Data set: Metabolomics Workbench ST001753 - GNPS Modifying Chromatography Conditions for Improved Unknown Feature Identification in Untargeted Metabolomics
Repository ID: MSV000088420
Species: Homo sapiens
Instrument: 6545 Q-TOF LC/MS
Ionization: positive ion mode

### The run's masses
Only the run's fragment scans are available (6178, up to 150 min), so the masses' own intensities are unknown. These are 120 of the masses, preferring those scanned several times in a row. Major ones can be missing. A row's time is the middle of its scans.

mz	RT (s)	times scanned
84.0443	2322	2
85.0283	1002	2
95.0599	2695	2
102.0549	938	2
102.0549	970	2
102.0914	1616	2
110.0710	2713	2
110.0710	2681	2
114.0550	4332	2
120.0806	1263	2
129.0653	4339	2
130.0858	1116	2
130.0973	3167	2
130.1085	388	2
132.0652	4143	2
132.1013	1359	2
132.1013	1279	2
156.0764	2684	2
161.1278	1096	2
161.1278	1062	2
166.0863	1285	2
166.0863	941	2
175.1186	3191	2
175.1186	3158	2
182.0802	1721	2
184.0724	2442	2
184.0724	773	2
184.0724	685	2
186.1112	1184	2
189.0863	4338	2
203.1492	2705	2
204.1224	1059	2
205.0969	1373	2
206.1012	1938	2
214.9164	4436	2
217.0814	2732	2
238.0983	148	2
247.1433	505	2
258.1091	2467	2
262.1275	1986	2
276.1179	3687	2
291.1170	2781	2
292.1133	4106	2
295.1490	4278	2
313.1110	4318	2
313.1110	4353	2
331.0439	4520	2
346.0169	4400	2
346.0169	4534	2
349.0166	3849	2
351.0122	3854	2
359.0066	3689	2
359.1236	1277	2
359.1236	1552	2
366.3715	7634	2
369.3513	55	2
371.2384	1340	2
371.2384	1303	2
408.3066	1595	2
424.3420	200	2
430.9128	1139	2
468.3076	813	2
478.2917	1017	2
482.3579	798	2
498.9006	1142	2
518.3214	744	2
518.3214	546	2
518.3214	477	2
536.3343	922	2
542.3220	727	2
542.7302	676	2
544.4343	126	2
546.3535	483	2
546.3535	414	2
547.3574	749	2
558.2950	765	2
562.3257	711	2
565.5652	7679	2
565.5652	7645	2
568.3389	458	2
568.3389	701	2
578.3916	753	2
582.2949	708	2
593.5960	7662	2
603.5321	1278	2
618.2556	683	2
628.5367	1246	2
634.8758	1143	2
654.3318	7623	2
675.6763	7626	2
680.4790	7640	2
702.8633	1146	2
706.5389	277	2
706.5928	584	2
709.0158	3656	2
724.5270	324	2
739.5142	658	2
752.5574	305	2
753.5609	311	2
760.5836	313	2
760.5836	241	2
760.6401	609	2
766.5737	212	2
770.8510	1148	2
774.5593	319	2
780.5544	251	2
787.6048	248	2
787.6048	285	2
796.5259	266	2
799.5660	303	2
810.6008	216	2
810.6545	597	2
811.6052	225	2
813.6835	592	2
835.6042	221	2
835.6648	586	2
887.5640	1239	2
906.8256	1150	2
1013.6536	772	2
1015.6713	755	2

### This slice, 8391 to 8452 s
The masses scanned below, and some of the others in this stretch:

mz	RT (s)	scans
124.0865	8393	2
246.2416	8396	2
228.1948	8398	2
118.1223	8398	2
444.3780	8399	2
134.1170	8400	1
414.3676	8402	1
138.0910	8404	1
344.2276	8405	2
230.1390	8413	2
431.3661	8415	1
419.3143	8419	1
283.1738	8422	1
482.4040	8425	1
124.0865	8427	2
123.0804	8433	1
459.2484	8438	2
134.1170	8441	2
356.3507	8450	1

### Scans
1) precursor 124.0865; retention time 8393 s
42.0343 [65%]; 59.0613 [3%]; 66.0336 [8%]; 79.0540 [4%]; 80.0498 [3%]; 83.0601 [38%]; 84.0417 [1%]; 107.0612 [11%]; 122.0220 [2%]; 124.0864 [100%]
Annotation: The ion is C6H10N3+.

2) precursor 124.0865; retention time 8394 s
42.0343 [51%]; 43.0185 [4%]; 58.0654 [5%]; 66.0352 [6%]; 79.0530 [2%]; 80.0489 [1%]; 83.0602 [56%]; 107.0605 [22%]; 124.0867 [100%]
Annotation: The ion is C6H10N3+.

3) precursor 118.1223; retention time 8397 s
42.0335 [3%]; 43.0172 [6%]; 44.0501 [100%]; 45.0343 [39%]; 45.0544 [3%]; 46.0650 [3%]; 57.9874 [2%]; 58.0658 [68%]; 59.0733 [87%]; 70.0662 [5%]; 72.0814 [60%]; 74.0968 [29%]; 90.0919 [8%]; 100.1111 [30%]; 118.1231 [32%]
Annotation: Formula C6H15NO, ion [M+H]+. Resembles N,N-Diethylethanolamine (CCN(CC)CCO) but not peak for peak; possibly an isomer. Compound class: Organonitrogen compounds.

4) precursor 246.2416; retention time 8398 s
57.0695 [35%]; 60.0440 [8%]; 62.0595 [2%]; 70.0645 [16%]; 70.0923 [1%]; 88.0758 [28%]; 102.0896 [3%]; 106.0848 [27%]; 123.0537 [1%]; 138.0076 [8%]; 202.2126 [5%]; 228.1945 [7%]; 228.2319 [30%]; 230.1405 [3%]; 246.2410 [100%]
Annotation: The ion is C14H32NO2+.

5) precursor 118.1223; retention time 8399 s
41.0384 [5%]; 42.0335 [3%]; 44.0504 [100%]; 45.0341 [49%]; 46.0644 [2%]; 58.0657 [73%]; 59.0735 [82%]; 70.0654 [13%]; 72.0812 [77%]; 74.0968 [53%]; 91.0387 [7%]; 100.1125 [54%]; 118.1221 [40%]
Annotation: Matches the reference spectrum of N,N-Diethylethanolamine. Formula C6H15NO, ion [M+H]+, structure CCN(CC)CCO. (Organic nitrogen compounds / Organonitrogen compounds)

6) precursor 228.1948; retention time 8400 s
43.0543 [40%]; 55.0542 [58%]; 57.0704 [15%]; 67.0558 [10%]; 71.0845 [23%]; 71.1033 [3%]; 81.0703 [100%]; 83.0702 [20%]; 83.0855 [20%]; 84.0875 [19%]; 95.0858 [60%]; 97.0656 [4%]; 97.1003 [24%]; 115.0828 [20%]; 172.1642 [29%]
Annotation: The ion is C13H26NO2+.

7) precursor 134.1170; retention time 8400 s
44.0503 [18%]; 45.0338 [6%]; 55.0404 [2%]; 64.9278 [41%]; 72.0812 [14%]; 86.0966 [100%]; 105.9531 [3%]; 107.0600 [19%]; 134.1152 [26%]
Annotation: C6H16NO2+; most likely C6H15NO2 as [M+H]+. No structure assigned.

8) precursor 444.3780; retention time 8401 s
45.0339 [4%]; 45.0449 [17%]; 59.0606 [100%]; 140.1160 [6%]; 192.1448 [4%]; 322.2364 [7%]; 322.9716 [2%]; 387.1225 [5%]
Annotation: Fragments with one fitting formula: 59.0606 C2H7N2+. Formula candidates: C24H50N3O4+ 0.37. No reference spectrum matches.

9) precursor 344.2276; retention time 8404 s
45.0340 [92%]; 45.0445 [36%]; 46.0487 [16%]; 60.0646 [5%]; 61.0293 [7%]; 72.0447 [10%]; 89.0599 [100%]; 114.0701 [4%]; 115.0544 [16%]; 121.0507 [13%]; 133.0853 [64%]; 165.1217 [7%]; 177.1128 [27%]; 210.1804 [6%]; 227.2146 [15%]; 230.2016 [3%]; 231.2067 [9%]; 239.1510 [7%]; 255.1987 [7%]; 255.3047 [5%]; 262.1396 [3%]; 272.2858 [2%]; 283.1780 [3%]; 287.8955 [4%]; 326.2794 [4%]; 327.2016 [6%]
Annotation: [M+NH4]+ of C14H30O8: heptaethylene glycol, OCCOCCOCCOCCOCCOCCOCCO. Likely class: Organooxygen compounds.
Possible structures for C14H30O8 [M+NH4]+ (probability): heptaethylene glycol, OCCOCCOCCOCCOCCOCCOCCO, p=94%; other, p=6%

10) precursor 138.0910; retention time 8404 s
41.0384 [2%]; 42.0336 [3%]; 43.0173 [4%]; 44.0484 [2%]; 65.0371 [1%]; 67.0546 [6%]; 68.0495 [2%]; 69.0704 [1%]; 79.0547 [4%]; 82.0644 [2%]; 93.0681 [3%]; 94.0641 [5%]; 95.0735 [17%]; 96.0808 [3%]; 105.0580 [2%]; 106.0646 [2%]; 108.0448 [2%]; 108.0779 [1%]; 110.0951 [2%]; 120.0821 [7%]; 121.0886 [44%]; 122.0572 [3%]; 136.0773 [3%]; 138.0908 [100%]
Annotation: C8H12NO+; most likely C8H11NO as [M+H]+. No structure assigned.

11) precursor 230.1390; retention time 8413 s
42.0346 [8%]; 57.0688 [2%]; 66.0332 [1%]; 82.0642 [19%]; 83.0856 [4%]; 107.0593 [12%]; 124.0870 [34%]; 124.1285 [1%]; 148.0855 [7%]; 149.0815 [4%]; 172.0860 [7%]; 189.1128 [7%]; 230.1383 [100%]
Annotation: The ion is C12H16N5+. Likely class: Diazines.

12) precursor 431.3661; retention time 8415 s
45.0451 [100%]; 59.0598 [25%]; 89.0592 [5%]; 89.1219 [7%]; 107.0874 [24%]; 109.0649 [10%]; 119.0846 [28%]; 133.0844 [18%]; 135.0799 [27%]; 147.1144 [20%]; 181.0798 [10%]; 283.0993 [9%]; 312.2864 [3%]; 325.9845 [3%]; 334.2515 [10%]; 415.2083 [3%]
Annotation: Fragments with one fitting formula: 119.0846 C9H11+, 109.0649 C7H9O+, 89.0592 C4H9O2+, 59.0598 C2H7N2+. No confident formula. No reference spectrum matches.

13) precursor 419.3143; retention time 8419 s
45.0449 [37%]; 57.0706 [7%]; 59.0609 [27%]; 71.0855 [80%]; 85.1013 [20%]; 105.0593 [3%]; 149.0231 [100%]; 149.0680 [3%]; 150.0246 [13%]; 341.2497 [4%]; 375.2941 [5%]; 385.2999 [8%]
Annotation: Tentative composition C26H43O4+. The call may need more than this one scan.

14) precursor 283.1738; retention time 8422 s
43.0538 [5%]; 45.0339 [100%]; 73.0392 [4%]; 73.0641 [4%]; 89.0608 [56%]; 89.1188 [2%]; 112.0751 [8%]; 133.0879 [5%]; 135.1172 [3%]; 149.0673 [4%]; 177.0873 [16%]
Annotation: [M+H]+ of C12H26O7; best candidate, uncertain: Hexaethylene glycol, OCCOCCOCCOCCOCCOCCO. This ion alone may not settle the call.

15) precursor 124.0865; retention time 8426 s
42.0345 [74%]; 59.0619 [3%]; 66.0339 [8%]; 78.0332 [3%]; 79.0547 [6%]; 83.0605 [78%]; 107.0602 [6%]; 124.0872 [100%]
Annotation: The ion is C6H10N3+.

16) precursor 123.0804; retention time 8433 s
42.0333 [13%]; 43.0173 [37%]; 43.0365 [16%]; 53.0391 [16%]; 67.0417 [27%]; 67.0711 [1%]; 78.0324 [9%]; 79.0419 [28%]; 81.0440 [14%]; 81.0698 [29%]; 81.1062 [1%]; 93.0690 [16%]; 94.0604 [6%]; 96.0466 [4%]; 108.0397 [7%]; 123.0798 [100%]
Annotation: Mass differences fit CH2O to 93.0690, C2H2O to 81.0698. Tentative composition C8H11O+.

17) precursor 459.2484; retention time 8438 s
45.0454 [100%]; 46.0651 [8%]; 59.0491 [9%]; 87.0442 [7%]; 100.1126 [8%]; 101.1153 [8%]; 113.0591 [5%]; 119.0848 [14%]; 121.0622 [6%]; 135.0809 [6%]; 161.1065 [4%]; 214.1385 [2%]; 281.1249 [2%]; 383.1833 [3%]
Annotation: Fragments with one fitting formula: 119.0848 C9H11+, 100.1126 C6H14N+, 87.0442 C4H7O2+, 59.0491 C3H7O+, 46.0651 C2H8N+. Formula candidates: C25H35N2O6+ 0.26. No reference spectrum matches.

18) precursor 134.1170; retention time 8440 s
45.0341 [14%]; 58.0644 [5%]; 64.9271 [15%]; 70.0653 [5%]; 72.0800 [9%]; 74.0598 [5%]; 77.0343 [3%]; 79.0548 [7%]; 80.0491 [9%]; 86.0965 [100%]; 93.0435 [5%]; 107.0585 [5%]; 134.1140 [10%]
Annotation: C6H16NO2+; most likely C6H15NO2 as [M+H]+. No structure assigned.

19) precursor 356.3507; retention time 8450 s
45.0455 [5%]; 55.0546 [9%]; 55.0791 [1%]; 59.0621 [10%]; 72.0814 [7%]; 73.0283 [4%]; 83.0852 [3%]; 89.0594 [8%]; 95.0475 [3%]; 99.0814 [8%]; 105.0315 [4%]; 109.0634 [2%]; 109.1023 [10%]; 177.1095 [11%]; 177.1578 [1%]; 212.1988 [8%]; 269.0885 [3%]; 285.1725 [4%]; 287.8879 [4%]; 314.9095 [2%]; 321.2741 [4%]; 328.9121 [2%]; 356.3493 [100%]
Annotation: Fragments with one fitting formula: 89.0594 C4H9O2+, 83.0852 C6H11+, 73.0283 C3H5O2+, 72.0814 C4H10N+, 55.0546 C4H7+. Possible markers: 89.0594 (polyethylene glycol unit). No confident formula. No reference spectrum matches.

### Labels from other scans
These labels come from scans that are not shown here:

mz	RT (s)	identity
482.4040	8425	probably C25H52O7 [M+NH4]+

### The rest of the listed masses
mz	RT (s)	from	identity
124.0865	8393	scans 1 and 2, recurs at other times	C6H10N3+ (perhaps background, or a peak's tail)
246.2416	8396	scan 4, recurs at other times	C14H32NO2+ (perhaps background, or a peak's tail)
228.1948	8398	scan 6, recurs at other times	C13H26NO2+ (perhaps background, or a peak's tail)
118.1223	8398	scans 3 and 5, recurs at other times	putatively N,N-Diethylethanolamine, C6H15NO [M+H]+, usually a lab contaminant (perhaps background, or a peak's tail)
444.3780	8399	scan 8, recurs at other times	unlabelled (perhaps background, or a peak's tail)
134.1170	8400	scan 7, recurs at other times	probably C6H15NO2 [M+H]+ (perhaps background, or a peak's tail)
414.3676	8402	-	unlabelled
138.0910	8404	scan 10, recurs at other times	probably C8H11NO [M+H]+ (perhaps background, or a peak's tail)
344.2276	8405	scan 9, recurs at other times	heptaethylene glycol, C14H30O8 [M+NH4]+, usually a lab contaminant (perhaps background, or a peak's tail)
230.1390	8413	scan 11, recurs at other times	C12H16N5+ (perhaps background, or a peak's tail)
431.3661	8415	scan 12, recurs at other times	unlabelled (perhaps background, or a peak's tail)
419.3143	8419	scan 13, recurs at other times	tentatively C26H43O4+ (perhaps background, or a peak's tail)
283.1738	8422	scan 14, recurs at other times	tentatively Hexaethylene glycol, C12H26O7 [M+H]+, usually a lab contaminant (perhaps background, or a peak's tail)
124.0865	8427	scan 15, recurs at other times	C6H10N3+ (perhaps background, or a peak's tail)
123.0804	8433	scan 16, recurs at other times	tentatively C8H11O+ (perhaps background, or a peak's tail)
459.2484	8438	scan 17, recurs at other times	unlabelled (perhaps background, or a peak's tail)
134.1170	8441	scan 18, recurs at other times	probably C6H15NO2 [M+H]+ (perhaps background, or a peak's tail)
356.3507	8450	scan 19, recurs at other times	unlabelled (perhaps background, or a peak's tail)